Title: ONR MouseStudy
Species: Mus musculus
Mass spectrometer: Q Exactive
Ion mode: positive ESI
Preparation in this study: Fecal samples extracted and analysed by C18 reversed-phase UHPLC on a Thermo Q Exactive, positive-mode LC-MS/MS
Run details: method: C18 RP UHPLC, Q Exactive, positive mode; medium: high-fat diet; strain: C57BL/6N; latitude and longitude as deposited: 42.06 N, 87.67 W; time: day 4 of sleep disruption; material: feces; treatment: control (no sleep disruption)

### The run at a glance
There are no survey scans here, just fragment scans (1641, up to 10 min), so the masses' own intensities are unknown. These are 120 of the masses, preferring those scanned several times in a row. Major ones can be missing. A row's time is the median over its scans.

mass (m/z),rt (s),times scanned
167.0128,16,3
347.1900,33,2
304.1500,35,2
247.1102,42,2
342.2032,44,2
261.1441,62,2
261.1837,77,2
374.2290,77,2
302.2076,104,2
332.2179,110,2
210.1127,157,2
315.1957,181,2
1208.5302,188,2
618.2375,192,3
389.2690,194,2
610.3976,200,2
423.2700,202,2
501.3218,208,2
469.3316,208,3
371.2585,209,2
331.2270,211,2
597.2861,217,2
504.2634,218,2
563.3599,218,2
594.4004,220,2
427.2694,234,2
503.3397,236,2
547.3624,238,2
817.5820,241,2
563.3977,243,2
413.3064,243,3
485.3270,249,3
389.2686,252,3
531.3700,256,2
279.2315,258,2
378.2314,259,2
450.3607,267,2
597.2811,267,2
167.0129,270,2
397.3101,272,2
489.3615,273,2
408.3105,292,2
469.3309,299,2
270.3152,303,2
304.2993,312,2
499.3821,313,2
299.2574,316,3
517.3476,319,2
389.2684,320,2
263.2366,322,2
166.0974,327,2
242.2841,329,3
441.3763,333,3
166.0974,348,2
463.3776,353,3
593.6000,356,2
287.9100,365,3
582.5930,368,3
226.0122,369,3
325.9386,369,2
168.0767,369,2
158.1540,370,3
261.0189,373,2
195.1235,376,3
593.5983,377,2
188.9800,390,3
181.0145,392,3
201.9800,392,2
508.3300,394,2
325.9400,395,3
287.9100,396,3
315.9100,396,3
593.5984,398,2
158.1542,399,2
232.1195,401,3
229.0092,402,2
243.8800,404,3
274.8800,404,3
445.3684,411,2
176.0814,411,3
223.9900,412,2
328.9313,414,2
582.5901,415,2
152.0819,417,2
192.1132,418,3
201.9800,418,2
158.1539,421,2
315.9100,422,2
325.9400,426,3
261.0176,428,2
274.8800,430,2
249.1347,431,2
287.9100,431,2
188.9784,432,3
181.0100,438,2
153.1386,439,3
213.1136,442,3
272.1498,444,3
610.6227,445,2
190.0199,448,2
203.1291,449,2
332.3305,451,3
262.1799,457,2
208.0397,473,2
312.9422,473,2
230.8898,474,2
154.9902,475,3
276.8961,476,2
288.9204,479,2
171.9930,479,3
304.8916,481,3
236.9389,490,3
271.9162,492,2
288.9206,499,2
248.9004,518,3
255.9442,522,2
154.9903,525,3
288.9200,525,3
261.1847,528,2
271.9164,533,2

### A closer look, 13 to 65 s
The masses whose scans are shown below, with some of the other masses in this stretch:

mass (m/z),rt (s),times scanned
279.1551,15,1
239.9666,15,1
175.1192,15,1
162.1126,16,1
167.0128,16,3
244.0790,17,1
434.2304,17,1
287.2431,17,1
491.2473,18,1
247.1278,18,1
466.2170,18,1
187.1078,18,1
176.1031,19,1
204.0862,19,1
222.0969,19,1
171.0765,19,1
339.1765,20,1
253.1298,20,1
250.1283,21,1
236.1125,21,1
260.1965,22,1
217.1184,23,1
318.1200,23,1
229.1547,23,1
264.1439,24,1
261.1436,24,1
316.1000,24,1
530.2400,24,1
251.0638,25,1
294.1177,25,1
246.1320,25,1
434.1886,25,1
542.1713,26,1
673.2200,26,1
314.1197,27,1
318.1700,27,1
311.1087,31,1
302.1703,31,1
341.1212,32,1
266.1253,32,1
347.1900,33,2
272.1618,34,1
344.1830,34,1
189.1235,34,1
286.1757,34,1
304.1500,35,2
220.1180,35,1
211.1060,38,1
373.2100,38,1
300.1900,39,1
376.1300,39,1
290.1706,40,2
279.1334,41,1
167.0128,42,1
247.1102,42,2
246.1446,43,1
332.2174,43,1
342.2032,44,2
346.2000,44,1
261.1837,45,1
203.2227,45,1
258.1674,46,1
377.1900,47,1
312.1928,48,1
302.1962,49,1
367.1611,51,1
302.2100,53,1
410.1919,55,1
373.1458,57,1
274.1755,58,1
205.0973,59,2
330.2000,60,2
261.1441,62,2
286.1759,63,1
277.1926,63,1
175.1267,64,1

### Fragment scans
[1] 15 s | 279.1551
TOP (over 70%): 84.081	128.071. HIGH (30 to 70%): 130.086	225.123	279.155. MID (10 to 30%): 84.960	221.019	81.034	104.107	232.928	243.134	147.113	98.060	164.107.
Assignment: C11H23N2O6+; most likely C11H22N2O6 as [M+H]+. No structure assigned. Confidence 0.96. Likely class: Carboxylic acids and derivatives.
Peak formulas, by exact mass: 81.034: C5H5O+; 84.081: C5H10N+ (loss of C6H13NO6); 98.060: C5H8NO+ (loss of C6H15NO5); 104.107: C5H14NO+ (loss of C6H9NO5); 128.071: C6H10NO2+ (loss of C5H13NO4); 130.086: C6H12NO2+ (loss of C5H11NO4); 147.113: C6H15N2O2+ (loss of C5H8O4); 164.107: C10H14NO+; 225.123: C11H17N2O3+ (loss of 3 H2O); 243.134: C11H19N2O4+ (loss of 2 H2O); 279.155: C11H23N2O6+ (precursor)
Ranked candidates for C11H22N2O6 [M+H]+: 0.40 NC(CCCCNCC(=O)C(O)C(O)CO)C(=O)O; 0.23 NC(CCCCNCC1(O)OCC(O)C1O)C(=O)O; 0.37 not listed

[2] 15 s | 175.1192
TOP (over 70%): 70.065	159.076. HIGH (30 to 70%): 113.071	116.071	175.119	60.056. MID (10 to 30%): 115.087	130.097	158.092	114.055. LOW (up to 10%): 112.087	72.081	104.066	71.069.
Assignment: Composition C6H15N4O2+; not identified further. Confidence 1.00. Likely class: Carboxylic acids and derivatives. Possibly formed in the source.
Peak formulas, by exact mass: 70.065: C4H8N+ (loss of C2H7N3O2); 72.081: C4H10N+ (loss of C2H5N3O2); 112.087: C5H10N3+ (loss of CH5NO2); 113.071: C5H9N2O+ (loss of CH6N2O); 114.055: C5H8NO2+ (loss of CH7N3); 115.087: C5H11N2O+ (loss of CH4N2O); 116.071: C5H10NO2+ (loss of CH5N3); 130.097: C5H12N3O+ (loss of CH3NO); 158.092: C6H12N3O2+ (loss of NH3); 175.119: C6H15N4O2+ (precursor)

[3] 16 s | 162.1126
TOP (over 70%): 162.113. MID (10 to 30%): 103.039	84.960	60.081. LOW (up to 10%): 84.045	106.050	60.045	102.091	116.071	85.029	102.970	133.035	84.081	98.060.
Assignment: Composition C7H16NO3+; not identified further. Confidence 1.00.
Peak formulas, by exact mass: 60.045: C2H6NO+ (loss of C5H10O2); 60.081: C3H10N+ (loss of C4H6O3); 84.045: C4H6NO+; 84.081: C5H10N+ (loss of C2H6O3); 85.029: C4H5O2+; 98.060: C5H8NO+; 102.091: C5H12NO+ (loss of C2H4O2); 103.039: C4H7O3+ (loss of C3H9N); 106.050: C3H8NO3+ (loss of C4H8); 116.071: C5H10NO2+ (loss of C2H6O); 162.113: C7H16NO3+ (precursor)

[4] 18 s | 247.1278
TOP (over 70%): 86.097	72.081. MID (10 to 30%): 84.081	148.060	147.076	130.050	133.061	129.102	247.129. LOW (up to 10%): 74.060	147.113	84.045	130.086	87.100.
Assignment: C10H19N2O5+; most likely C10H18N2O5 as [M+H]+. No structure assigned. Confidence 0.95. Likely class: Carboxylic acids and derivatives.
Peak formulas, by exact mass: 72.081: C4H10N+ (loss of C6H9NO5); 74.060: C3H8NO+ (loss of C7H11NO4); 84.045: C4H6NO+ (loss of C6H13NO4); 84.081: C5H10N+ (loss of C5H9NO5); 86.097: C5H12N+ (loss of C5H7NO5); 129.102: C6H13N2O+ (loss of C4H6O4); 130.050: C5H8NO3+ (loss of C5H11NO2); 130.086: C6H12NO2+ (loss of C4H7NO3); 133.061: C4H9N2O3+ (loss of C6H10O2); 147.076: C5H11N2O3+ (loss of C5H8O2); 147.113: C6H15N2O2+ (loss of C4H4O3); 148.060: C5H10NO4+ (loss of C5H9NO); 247.129: C10H19N2O5+ (precursor)
Ranked candidates for C10H18N2O5 [M+H]+: 0.16 Val-Glu, CC(C)C(N)C(=O)NC(CCC(=O)O)C(=O)O; 0.84 not listed

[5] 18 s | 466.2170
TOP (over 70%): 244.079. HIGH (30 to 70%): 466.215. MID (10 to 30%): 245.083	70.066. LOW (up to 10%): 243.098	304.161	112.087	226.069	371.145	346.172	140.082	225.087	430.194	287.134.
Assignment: Best ion formula, uncertain: C17H32N5O10+. A better scan would help confirm this. Confidence 0.71.
Peak formulas, by exact mass: 70.066: C4H8N+; 112.087: C5H10N3+; 243.098: C10H15N2O5+; 304.161: C11H22N5O5+ (loss of C6H10O5); 466.215: C17H32N5O10+ (precursor)
Ranked candidates for C17H31N5O10 [M+H]+: 0.06 N=C(N)NCCCC(NCC(=O)C(O)C(O)C(O)CO)C(=O)NC(CCC(=O)O)C(=O)O (in silico); 0.05 NC(N)=NCCCC(NCC1(O)OCC(O)C(O)C1O)C(=O)NC(CCC(=O)O)C(=O)O (in silico); 0.89 not listed

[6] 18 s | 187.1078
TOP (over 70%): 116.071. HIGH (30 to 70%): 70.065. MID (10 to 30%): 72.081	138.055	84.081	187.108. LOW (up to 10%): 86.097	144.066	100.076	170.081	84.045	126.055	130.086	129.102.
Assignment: C8H15N2O3+; most likely C8H14N2O3 as [M+H]+. No structure assigned. Confidence 0.94. Likely class: Carboxylic acids and derivatives.
Peak formulas, by exact mass: 70.065: C4H8N+ (loss of C4H7NO3); 72.081: C4H10N+ (loss of C4H5NO3); 84.045: C4H6NO+ (loss of C4H9NO2); 84.081: C5H10N+ (loss of C3H5NO3); 86.097: C5H12N+ (loss of C3H3NO3); 100.076: C5H10NO+ (loss of C3H5NO2); 116.071: C5H10NO2+ (loss of C3H5NO); 126.055: C6H8NO2+ (loss of C2H7NO); 129.102: C6H13N2O+ (loss of C2H2O2); 130.086: C6H12NO2+ (loss of C2H3NO); 138.055: C7H8NO2+; 144.066: C6H10NO3+ (loss of C2H5N); 170.081: C8H12NO3+ (loss of NH3); 187.108: C8H15N2O3+ (precursor)
Ranked candidates for C8H14N2O3 [M+H]+: 0.47 Alanyl-proline, CC(N)C(=O)N1CCCC1C(=O)O; 0.04 1-[2-(methylamino)acetyl]pyrrolidine-2-carboxylic acid, CNCC(=O)N1CCCC1C(=O)O; 0.49 not listed

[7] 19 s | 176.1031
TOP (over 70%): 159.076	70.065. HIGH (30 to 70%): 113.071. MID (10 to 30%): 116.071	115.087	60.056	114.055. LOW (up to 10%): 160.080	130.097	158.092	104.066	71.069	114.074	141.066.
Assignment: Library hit: Citrulline; C6H13N3O3; [M+H]+; O=C(N)NCCCC(N)C(=O)O. (Organic acids and derivatives / Carboxylic acids and derivatives).
Peak formulas, by exact mass: 70.065: C4H8N+ (loss of C2H6N2O3); 113.071: C5H9N2O+ (loss of CH5NO2); 114.055: C5H8NO2+ (loss of CH6N2O); 115.087: C5H11N2O+ (loss of CH3NO2); 116.071: C5H10NO2+ (piece *CCCC(N)C(=O)O); 130.097: C5H12N3O+ (loss of CH2O2); 141.066: C6H9N2O2+ (loss of H2O + NH3); 159.076: C6H11N2O3+ (loss of NH3)

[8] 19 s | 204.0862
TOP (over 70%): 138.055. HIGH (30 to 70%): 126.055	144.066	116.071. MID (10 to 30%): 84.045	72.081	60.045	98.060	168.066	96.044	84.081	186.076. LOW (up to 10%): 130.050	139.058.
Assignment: Composition C8H14NO5+; not identified further. Confidence 1.00. Likely class: Organooxygen compounds. Possibly formed in the source.
Peak formulas, by exact mass: 60.045: C2H6NO+ (loss of C6H8O4); 72.081: C4H10N+ (loss of C4H4O5); 84.045: C4H6NO+ (loss of C4H8O4); 84.081: C5H10N+ (loss of C3H4O5); 96.044: C5H6NO+ (loss of C3H8O4); 98.060: C5H8NO+ (loss of C3H6O4); 116.071: C5H10NO2+ (loss of C3H4O3); 126.055: C6H8NO2+ (loss of C2H6O3); 130.050: C5H8NO3+ (loss of C3H6O2); 138.055: C7H8NO2+; 144.066: C6H10NO3+ (loss of C2H4O2); 168.066: C8H10NO3+ (loss of 2 H2O); 186.076: C8H12NO4+ (loss of H2O)

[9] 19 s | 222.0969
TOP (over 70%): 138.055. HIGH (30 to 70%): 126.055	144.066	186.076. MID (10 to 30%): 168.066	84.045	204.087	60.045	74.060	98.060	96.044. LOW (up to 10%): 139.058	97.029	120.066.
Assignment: [M+H]+ of N-acetylglucosamine (C8H15NO6); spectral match. CC(O)=NC1C(O)OC(CO)C(O)C1O Alternative with the same formula: N-Acetyl-D-Mannosamine (CC(=O)NC(C=O)C(O)C(O)C(O)CO). (Organic oxygen compounds > Organooxygen compounds).
Peak formulas, by exact mass: 60.045: C2H6NO+ (loss of C6H10O5); 84.045: C4H6NO+ (loss of C4H10O5); 96.044: C5H6NO+; 97.029: C5H5O2+; 98.060: C5H8NO+ (loss of C3H8O5); 126.055: C6H8NO2+; 138.055: C7H8NO2+; 144.066: C6H10NO3+ (loss of C2H6O3); 168.066: C8H10NO3+ (loss of 3 H2O); 186.076: C8H12NO4+ (loss of 2 H2O); 204.087: C8H14NO5+ (loss of H2O)

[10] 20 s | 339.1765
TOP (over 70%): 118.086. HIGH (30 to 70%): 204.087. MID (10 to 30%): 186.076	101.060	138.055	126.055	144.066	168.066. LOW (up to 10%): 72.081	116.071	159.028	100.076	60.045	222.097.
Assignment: Tentative formulas, best first: C13H27N2O8+, score 0.43. By mass alone: 144.066 C6H10NO3+, 118.086 C5H12NO2+, 116.071 C5H10NO2+, 72.081 C4H10N+, 60.045 C2H6NO+.

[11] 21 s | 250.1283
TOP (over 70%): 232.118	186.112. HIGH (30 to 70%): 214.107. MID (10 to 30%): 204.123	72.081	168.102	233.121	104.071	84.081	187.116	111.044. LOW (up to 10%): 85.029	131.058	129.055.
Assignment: C10H20NO6+; most likely C10H19NO6 as [M+H]+. No structure assigned. Confidence 0.98. Likely class: Carboxylic acids and derivatives.
Peak formulas, by exact mass: 72.081: C4H10N+ (loss of C6H10O6); 84.081: C5H10N+ (loss of C5H10O6); 85.029: C4H5O2+ (loss of C6H15NO4); 104.071: C4H10NO2+ (loss of C6H10O4); 111.044: C6H7O2+; 129.055: C6H9O3+ (loss of C4H11NO3); 168.102: C9H14NO2+; 186.112: C9H16NO3+ (loss of CH2O2 + H2O); 204.123: C9H18NO4+ (loss of CH2O2); 214.107: C10H16NO4+ (loss of 2 H2O); 232.118: C10H18NO5+ (loss of H2O)
Ranked candidates for C10H19NO6 [M+H]+: 0.14 CC(C)C(NCC1(O)OCC(O)C1O)C(=O)O (in silico); 0.13 CC(C)C(NCC(=O)C(O)C(O)CO)C(=O)O; 0.04 O=C(O)CCCCNCC1(O)OCC(O)C1O; 0.69 not listed

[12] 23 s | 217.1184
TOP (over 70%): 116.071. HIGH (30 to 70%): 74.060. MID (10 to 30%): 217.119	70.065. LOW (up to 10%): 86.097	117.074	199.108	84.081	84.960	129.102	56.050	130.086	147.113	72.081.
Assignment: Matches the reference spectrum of H-thr-pro-oh. Formula C9H16N2O4, ion [M+H]+, structure CC(O)C(N)C(=O)N1CCCC1C(=O)O. (Carboxylic acids and derivatives).
Peak formulas, by exact mass: 56.050: C3H6N+ (loss of C6H11NO4); 70.065: C4H8N+ pyrrolinium (proline/pyrrolidine immonium); 72.081: C4H10N+ (loss of C5H7NO4); 74.060: C3H8NO+ (loss of C6H9NO3); 84.081: C5H10N+ (loss of C4H7NO4); 86.097: C5H12N+ (loss of C4H5NO4); 116.071: C5H10NO2+ (piece *N1CCCC1C(=O)O); 129.102: C6H13N2O+ (loss of C3H4O3); 130.086: C6H12NO2+ (loss of C3H5NO2); 147.113: C6H15N2O2+ (loss of C3H2O2); 199.108: C9H15N2O3+ (loss of H2O); 217.119: C9H17N2O4+ (precursor)

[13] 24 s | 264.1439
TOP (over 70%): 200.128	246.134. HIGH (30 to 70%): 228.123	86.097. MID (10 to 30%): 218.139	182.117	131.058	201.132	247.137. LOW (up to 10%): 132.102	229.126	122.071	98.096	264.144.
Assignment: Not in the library, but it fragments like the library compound (CC(C)CC(NC(C=O)C(O)C(O)C(O)CO)C(=O)O) offset by -30.0106 = -CH2O. So [M+H]+ of C11H21NO6. Treat the relationship as a lead only.
Peak formulas, by exact mass: 86.097: C5H12N+ (loss of C6H10O6); 98.096: C6H12N+ (loss of C5H10O6); 132.102: C6H14NO2+ (loss of C5H8O4); 182.117: C10H16NO2+; 200.128: C10H18NO3+ (loss of CH2O2 + H2O); 218.139: C10H20NO4+ (loss of CH2O2); 228.123: C11H18NO4+ (loss of 2 H2O); 246.134: C11H20NO5+ (loss of H2O); 264.144: C11H22NO6+ (precursor)

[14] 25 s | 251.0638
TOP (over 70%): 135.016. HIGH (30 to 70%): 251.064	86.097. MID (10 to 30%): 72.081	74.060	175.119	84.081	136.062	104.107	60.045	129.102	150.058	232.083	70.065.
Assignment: By mass alone: 84.081 C5H10N+, 74.060 C3H8NO+, 72.081 C4H10N+, 70.065 C4H8N+, 60.045 C2H6NO+. Often a marker: 84.081 (lysine or pipecolate immonium), 70.065 (proline immonium); isomers are possible.

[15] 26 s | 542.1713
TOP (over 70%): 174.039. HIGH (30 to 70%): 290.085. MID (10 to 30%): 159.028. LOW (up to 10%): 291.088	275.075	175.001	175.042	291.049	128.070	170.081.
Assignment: Tentative formulas, best first: C20H32NO16+, score 0.56. If C20H32NO16+: peaks explained: 290.085 C11H16NO8+, 275.075 C11H15O8+, 174.039 C6H8NO5+, 159.028 C6H7O5+.

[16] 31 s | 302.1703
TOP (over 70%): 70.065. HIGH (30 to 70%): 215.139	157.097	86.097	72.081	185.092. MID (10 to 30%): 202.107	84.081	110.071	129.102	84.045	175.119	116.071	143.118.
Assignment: C13H24N3O5+; most likely C13H23N3O5 as [M+H]+. No structure assigned. Confidence 0.95. Likely class: Carboxylic acids and derivatives.
Peak formulas, by exact mass: 70.065: C4H8N+; 72.081: C4H10N+; 84.045: C4H6NO+; 84.081: C5H10N+; 86.097: C5H12N+; 110.071: C5H8N3+ (loss of C8H16O5); 116.071: C5H10NO2+ (loss of C8H14N2O3); 129.102: C6H13N2O+ (loss of C7H11NO4); 143.118: C7H15N2O+ (loss of C6H9NO4); 157.097: C7H13N2O2+ (loss of C6H11NO3); 185.092: C8H13N2O3+ (loss of C5H11NO2); 202.107: C9H16NO4+ (loss of C4H8N2O); 215.139: C10H19N2O3+ (loss of C3H5NO2)
Ranked candidates for C13H23N3O5 [M+H]+: 0.15 Ser-Pro-Val, CC(C)C(NC(=O)C1CCCN1C(=O)C(N)CO)C(=O)O; 0.10 Ser-Val-Pro, CC(C)C(NC(=O)C(N)CO)C(=O)N1CCCC1C(=O)O; 0.07 Pro-Ser-Val, CC(C)C(NC(=O)C(CO)NC(=O)C1CCCN1)C(=O)O; 0.68 not listed

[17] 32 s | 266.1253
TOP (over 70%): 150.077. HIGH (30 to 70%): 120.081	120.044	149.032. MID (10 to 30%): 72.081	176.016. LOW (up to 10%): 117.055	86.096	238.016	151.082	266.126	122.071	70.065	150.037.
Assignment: C11H16N5O3+; most likely C11H15N5O3 as [M+H]+. No structure assigned. Confidence 0.94. Likely class: Purine nucleosides.
Peak formulas, by exact mass: 70.065: C4H8N+ (loss of C7H8N4O3); 72.081: C4H10N+ (loss of C7H6N4O3); 86.096: C5H12N+ (loss of C6H4N4O3); 117.055: C5H9O3+ (loss of C6H7N5); 120.044: C7H6NO+ (loss of C4H10N4O2); 120.081: C8H10N+ (loss of C3H6N4O3); 122.071: C6H8N3+ (loss of C5H8N2O3); 149.032: C5H3N5O+•; 150.077: C6H8N5+ (loss of C5H8O3); 266.126: C11H16N5O3+ (precursor)

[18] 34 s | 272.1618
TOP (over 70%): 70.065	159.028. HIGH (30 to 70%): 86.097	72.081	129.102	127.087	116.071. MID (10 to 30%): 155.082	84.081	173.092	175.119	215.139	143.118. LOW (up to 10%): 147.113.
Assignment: C12H22N3O4+; most likely C12H21N3O4 as [M+H]+. No structure assigned. Confidence 0.94.
Peak formulas, by exact mass: 70.065: C4H8N+; 72.081: C4H10N+; 84.081: C5H10N+ (loss of C7H12N2O4); 86.097: C5H12N+ (loss of C7H10N2O4); 116.071: C5H10NO2+ (loss of C7H12N2O2); 127.087: C6H11N2O+ (loss of C6H11NO3); 129.102: C6H13N2O+ (loss of C6H9NO3); 143.118: C7H15N2O+ (loss of C5H7NO3); 147.113: C6H15N2O2+ (loss of C6H7NO2); 155.082: C7H11N2O2+ (loss of C5H11NO2); 159.028: C4H5N3O4+•; 173.092: C7H13N2O3+ (loss of C5H9NO); 215.139: C10H19N2O3+ (loss of C2H3NO)
Ranked candidates for C12H21N3O4 [M+H]+: 0.13 Gly-Pro-Val, CC(C)C(NC(=O)C1CCCN1C(=O)CN)C(=O)O; 0.87 not listed

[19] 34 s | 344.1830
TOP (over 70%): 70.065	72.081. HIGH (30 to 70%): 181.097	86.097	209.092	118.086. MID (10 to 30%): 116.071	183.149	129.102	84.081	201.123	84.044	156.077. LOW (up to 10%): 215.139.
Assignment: Tentatively Glu-Val-Pro, CC(C)C(NC(=O)C(N)CCC(=O)O)C(=O)N1CCCC1C(=O)O or a related isomer (C15H25N3O6, [M+H]+). Confidence 0.56. Likely class: Carboxylic acids and derivatives.
Peak formulas, by exact mass: 70.065: C4H8N+; 72.081: C4H10N+; 84.044: C4H6NO+; 84.081: C5H10N+; 86.097: C5H12N+; 116.071: C5H10NO2+; 118.086: C5H12NO2+; 129.102: C6H13N2O+; 156.077: C6H10N3O2+ (loss of C9H16O4); 181.097: C9H13N2O2+ (loss of C6H13NO4); 183.149: C10H19N2O+ (loss of C5H7NO5); 201.123: C9H17N2O3+ (loss of C6H9NO3); 209.092: C10H13N2O3+ (loss of C5H13NO3); 215.139: C10H19N2O3+ (loss of C5H7NO3)

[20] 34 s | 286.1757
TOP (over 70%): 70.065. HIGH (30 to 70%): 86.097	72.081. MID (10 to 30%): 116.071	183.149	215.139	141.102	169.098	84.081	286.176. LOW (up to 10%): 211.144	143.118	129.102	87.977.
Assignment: C13H24N3O4+; most likely C13H23N3O4 as [M+H]+. No structure assigned. Confidence 0.97. Likely class: Carboxylic acids and derivatives.
Peak formulas, by exact mass: 70.065: C4H8N+; 72.081: C4H10N+; 84.081: C5H10N+; 86.097: C5H12N+; 116.071: C5H10NO2+ (loss of C8H14N2O2); 129.102: C6H13N2O+ (loss of C7H11NO3); 141.102: C7H13N2O+ (loss of C6H11NO3); 143.118: C7H15N2O+ (loss of C6H9NO3); 169.098: C8H13N2O2+ (loss of C5H11NO2); 183.149: C10H19N2O+ (loss of C3H5NO3); 211.144: C11H19N2O2+ (loss of C2H5NO2); 215.139: C10H19N2O3+ (loss of C3H5NO); 286.176: C13H24N3O4+ (precursor)

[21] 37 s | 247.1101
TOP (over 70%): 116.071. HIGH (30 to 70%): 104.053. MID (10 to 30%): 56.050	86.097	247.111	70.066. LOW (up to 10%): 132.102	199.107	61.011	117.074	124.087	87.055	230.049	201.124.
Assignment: [M+H]+ of C10H18N2O3S; probably Methionylproline, CSCCC(N)C(=O)N1CCCC1C(=O)O or a near isomer. Confidence 0.74. Likely class: Carboxylic acids and derivatives.
Peak formulas, by exact mass: 56.050: C3H6N+ (loss of C7H13NO3S); 61.011: C2H5S+ (loss of C8H14N2O3); 70.066: C4H8N+ (loss of C6H11NO3S); 86.097: C5H12N+ (loss of C5H7NO3S); 87.055: C3H7N2O+ (loss of C7H12O2S); 104.053: C4H10NS+ (loss of C6H9NO3); 116.071: C5H10NO2+ (loss of C5H9NOS); 132.102: C6H14NO2+ (loss of C4H5NOS); 199.107: C9H15N2O3+ (loss of CH4S); 201.124: C9H17N2O3+ (loss of CH2S); 247.111: C10H19N2O3S+ (precursor)

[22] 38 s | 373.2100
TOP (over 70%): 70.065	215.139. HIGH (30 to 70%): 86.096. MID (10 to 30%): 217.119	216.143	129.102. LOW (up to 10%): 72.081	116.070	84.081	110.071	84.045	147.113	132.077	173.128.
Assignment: C16H29N4O6+; most likely C16H28N4O6 as [M+H]+. No structure assigned. Confidence 0.97. Likely class: Polypeptides.
Peak formulas, by exact mass: 70.065: C4H8N+; 72.081: C4H10N+; 84.045: C4H6NO+; 84.081: C5H10N+; 86.096: C5H12N+; 110.071: C5H8N3+; 116.070: C5H10NO2+; 129.102: C6H13N2O+; 132.077: C4H10N3O2+; 147.113: C6H15N2O2+; 173.128: C8H17N2O2+; 215.139: C10H19N2O3+ (loss of C6H10N2O3); 217.119: C9H17N2O4+ (loss of C7H12N2O2)
Ranked candidates for C16H28N4O6 [M+H]+: 0.06 CC(NC(=O)C(N)CO)C(=O)N1CCCC1C(=O)NC(C(=O)O)C(C)C (in silico); 0.06 CC(N)C(=O)NC(CO)C(=O)N1CCCC1C(=O)NC(C(=O)O)C(C)C (in silico); 0.88 not listed

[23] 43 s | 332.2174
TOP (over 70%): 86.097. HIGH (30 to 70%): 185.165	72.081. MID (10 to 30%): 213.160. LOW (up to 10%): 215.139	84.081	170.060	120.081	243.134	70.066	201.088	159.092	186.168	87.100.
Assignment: C15H30N3O5+; most likely C15H29N3O5 as [M+H]+. No structure assigned. Confidence 0.97.
Peak formulas, by exact mass: 70.066: C4H8N+; 72.081: C4H10N+; 84.081: C5H10N+; 86.097: C5H12N+; 120.081: C8H10N+; 159.092: C10H11N2+; 170.060: C11H8NO+; 185.165: C10H21N2O+ (loss of C5H9NO4); 201.088: C8H13N2O4+ (loss of C7H17NO); 213.160: C11H21N2O2+ (loss of C4H9NO3); 215.139: C10H19N2O3+ (loss of C5H11NO2); 243.134: C11H19N2O4+ (loss of C4H11NO)
Ranked candidates for C15H29N3O5 [M+H]+: 0.09 Leu-Val-Thr, CC(C)CC(N)C(=O)NC(C(=O)NC(C(=O)O)C(C)O)C(C)C; 0.03 Ile-Val-Thr, CCC(C)C(N)C(=O)NC(C(=O)NC(C(=O)O)C(C)O)C(C)C; 0.88 not listed

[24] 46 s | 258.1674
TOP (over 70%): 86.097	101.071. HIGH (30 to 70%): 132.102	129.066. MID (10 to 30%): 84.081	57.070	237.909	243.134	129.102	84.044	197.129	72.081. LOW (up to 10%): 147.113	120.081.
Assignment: By mass alone: 86.097 C5H12N+, 72.081 C4H10N+, 57.070 C4H9+. Often a marker: 86.097 (leucine or isoleucine immonium); isomers are possible.

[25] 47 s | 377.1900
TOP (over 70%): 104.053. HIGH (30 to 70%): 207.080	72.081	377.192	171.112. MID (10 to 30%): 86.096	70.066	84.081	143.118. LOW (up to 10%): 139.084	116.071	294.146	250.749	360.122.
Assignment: By mass alone: 116.071 C5H10NO2+, 86.096 C5H12N+, 84.081 C5H10N+, 72.081 C4H10N+, 70.066 C4H8N+. Often a marker: 86.096 (leucine or isoleucine immonium), 70.066 (proline immonium); isomers are possible.

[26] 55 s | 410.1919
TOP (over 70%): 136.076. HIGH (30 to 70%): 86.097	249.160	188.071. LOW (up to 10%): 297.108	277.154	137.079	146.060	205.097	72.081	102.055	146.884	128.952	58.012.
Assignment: C19H28N3O7+; most likely C19H27N3O7 as [M+H]+. No structure assigned. Confidence 0.93. Likely class: Polypeptides.
Peak formulas, by exact mass: 72.081: C4H10N+; 86.097: C5H12N+; 102.055: C4H8NO2+; 136.076: C8H10NO+; 146.060: C9H8NO+; 188.071: C11H10NO2+; 205.097: C11H13N2O2+; 249.160: C14H21N2O2+ (loss of C5H7NO5); 277.154: C15H21N2O3+ (loss of C4H7NO4); 297.108: C13H17N2O6+ (loss of C6H11NO)
Ranked candidates for C19H27N3O7 [M+H]+: 0.25 Leu-Tyr-Asp, CC(C)CC(N)C(=O)NC(Cc1ccc(O)cc1)C(=O)NC(CC(=O)O)C(=O)O; 0.06 Ile-Tyr-Asp, CCC(C)C(N)C(=O)NC(Cc1ccc(O)cc1)C(=O)NC(CC(=O)O)C(=O)O; 0.69 not listed

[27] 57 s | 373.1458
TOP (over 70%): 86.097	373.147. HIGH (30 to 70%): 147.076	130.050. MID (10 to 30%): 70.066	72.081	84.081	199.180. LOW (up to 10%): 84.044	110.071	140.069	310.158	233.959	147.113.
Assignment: Best ion formula, uncertain: C16H22N4NaO5+. Another ion of the same compound would help confirm this. Confidence 0.65.
Peak formulas, by exact mass: 70.066: C4H8N+; 72.081: C4H10N+; 84.044: C4H6NO+; 84.081: C5H10N+; 86.097: C5H12N+; 110.071: C5H8N3+; 130.050: C5H8NO3+; 140.069: C5H11NNaO2+; 147.076: C5H11N2O3+; 147.113: C6H15N2O2+; 373.147: C16H22N4NaO5+ (precursor)

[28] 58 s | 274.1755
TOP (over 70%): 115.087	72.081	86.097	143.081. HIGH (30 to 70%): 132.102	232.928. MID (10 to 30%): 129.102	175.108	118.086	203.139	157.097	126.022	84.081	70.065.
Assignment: C12H24N3O4+; most likely C12H23N3O4 as [M+H]+. No structure assigned. Confidence 0.97.
Peak formulas, by exact mass: 70.065: C4H8N+; 72.081: C4H10N+; 84.081: C5H10N+ (loss of C7H14N2O4); 86.097: C5H12N+ (loss of C7H12N2O4); 115.087: C5H11N2O+ (loss of C7H13NO3); 118.086: C5H12NO2+ (loss of C7H12N2O2); 129.102: C6H13N2O+ (loss of C6H11NO3); 132.102: C6H14NO2+ (loss of C6H10N2O2); 143.081: C6H11N2O2+ (loss of C6H13NO2); 157.097: C7H13N2O2+ (loss of C5H11NO2); 175.108: C7H15N2O3+ (loss of C5H9NO); 203.139: C9H19N2O3+ (loss of C3H5NO)

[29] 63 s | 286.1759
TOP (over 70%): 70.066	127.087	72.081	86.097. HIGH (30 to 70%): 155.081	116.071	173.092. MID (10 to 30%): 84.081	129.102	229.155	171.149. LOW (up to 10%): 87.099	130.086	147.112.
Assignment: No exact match. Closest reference: diprotin A, CCC(C)C(N)C(=O)N1CCCC1C(=O)NC(C(=O)O)C(C)CC ([M+H]+ 342.2387), shifted by -56.0626 (-C4H8). So [M+H]+ of C13H23N3O4. The link is tentative.
Peak formulas, by exact mass: 70.066: C4H8N+; 72.081: C4H10N+; 84.081: C5H10N+; 86.097: C5H12N+; 116.071: C5H10NO2+ (loss of C8H14N2O2); 127.087: C6H11N2O+ (loss of C7H13NO3); 129.102: C6H13N2O+ (loss of C7H11NO3); 155.081: C7H11N2O2+ (loss of C6H13NO2); 173.092: C7H13N2O3+ (loss of C6H11NO); 229.155: C11H21N2O3+ (loss of C2H3NO)

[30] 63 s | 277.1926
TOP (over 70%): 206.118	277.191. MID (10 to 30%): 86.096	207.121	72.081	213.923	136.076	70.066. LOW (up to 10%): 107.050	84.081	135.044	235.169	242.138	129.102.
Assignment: Best ion formula, uncertain: C16H25N2O2+. Confidence 0.66.
Peak formulas, by exact mass: 70.066: C4H8N+; 72.081: C4H10N+; 84.081: C5H10N+ (loss of C11H15NO2); 86.096: C5H12N+ (loss of C11H13NO2); 107.050: C7H7O+ (loss of C9H18N2O); 129.102: C6H13N2O+ (loss of C10H12O); 135.044: C8H7O2+ (loss of C8H18N2); 136.076: C8H10NO+ (loss of C8H15NO); 206.118: C12H16NO2+ (loss of C4H9N); 235.169: C15H23O2+ (loss of CH2N2); 277.191: C16H25N2O2+ (precursor)

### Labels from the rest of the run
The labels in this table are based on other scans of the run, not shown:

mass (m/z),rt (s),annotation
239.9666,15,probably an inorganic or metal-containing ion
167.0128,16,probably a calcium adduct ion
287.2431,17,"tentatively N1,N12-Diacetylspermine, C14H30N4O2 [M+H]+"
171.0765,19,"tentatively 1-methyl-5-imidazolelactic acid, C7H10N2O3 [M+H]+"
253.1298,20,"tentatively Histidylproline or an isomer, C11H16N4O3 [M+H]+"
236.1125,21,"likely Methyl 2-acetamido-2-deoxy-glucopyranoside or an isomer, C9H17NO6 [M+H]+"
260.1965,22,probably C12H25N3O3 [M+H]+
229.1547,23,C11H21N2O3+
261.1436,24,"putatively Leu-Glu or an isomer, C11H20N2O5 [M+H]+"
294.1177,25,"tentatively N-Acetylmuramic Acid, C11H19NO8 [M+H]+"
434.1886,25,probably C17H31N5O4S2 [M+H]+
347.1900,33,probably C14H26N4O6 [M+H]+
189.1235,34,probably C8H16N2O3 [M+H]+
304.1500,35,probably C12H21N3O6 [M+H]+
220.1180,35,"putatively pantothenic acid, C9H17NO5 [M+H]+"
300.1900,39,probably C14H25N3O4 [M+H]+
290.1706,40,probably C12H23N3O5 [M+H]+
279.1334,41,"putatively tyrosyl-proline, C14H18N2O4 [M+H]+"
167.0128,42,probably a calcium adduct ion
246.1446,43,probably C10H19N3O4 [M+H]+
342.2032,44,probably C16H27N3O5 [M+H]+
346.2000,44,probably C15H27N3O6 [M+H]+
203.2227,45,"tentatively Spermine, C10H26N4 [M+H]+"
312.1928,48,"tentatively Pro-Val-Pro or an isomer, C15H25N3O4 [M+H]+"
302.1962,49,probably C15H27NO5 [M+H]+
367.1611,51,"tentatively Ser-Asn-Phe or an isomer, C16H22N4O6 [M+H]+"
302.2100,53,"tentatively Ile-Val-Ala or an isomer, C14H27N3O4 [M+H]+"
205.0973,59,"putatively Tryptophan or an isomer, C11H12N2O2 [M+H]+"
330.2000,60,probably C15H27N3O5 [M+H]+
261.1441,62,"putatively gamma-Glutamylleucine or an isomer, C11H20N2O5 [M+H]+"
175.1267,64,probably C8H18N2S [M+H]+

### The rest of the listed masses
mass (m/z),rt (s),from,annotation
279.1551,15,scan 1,probably C11H22N2O6 [M+H]+
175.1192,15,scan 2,C6H15N4O2+
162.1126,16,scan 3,C7H16NO3+
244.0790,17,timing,probably [M+Na]+ of the molecule that gives 222.0969 (putatively N-acetylglucosamine or an isomer)
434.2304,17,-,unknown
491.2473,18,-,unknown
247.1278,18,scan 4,probably C10H18N2O5 [M+H]+
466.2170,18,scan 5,tentatively C17H32N5O10+
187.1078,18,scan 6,probably C8H14N2O3 [M+H]+
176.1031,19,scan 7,"putatively Citrulline, C6H13N3O3 [M+H]+"
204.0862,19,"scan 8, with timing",probably [M+H-H2O]+ of the molecule that gives 222.0969 (putatively N-acetylglucosamine or an isomer)
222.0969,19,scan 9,"putatively N-acetylglucosamine or an isomer, C8H15NO6 [M+H]+"
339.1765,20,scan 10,unknown
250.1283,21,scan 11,probably C10H19NO6 [M+H]+
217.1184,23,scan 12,"putatively H-thr-pro-oh, C9H16N2O4 [M+H]+"
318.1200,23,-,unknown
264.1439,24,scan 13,probably C11H21NO6 [M+H]+
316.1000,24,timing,probably [M+Na]+ of the molecule that gives 294.1177 (tentatively N-Acetylmuramic Acid)
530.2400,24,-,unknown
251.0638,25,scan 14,unknown
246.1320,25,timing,probably [M+H-H2O]+ of the molecule that gives 264.1439 (C11H21NO6)
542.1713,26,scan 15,unknown
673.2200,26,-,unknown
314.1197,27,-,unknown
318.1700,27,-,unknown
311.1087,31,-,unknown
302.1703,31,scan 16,probably C13H23N3O5 [M+H]+
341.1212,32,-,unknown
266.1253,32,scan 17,probably C11H15N5O3 [M+H]+
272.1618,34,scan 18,probably C12H21N3O4 [M+H]+
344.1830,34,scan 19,"tentatively Glu-Val-Pro or an isomer, C15H25N3O6 [M+H]+"
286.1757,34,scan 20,probably C13H23N3O4 [M+H]+
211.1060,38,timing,probably [M+Na]+ of the molecule that gives 189.1235 (C8H16N2O3)
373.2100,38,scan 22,probably C16H28N4O6 [M+H]+
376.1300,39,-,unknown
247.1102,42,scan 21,"likely Methionylproline or an isomer, C10H18N2O3S [M+H]+"
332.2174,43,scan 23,probably C15H29N3O5 [M+H]+
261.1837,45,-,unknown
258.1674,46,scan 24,unknown
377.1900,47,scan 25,unknown
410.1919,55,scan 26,probably C19H27N3O7 [M+H]+
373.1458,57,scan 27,tentatively C16H22N4NaO5+
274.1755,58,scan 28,probably C12H23N3O4 [M+H]+
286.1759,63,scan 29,probably C13H23N3O4 [M+H]+
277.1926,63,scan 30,tentatively C16H25N2O2+

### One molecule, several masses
- At 19 s, 3 masses probably come from one molecule, putatively N-acetylglucosamine or an isomer (C8H15NO6): 222.0969 [M+H]+, 244.0790 [M+Na]+ and 204.0862 [M+H-H2O]+.
- At 24 s, 2 masses probably come from one molecule, C11H21NO6: 264.1439 [M+H]+ and 246.1320 [M+H-H2O]+.
- At 25 s, 2 masses probably come from one molecule, tentatively N-Acetylmuramic Acid (C11H19NO8): 294.1177 [M+H]+ and 316.1000 [M+Na]+.
- At 34 s, 2 masses probably come from one molecule, C8H16N2O3: 189.1235 [M+H]+ and 211.1060 [M+Na]+.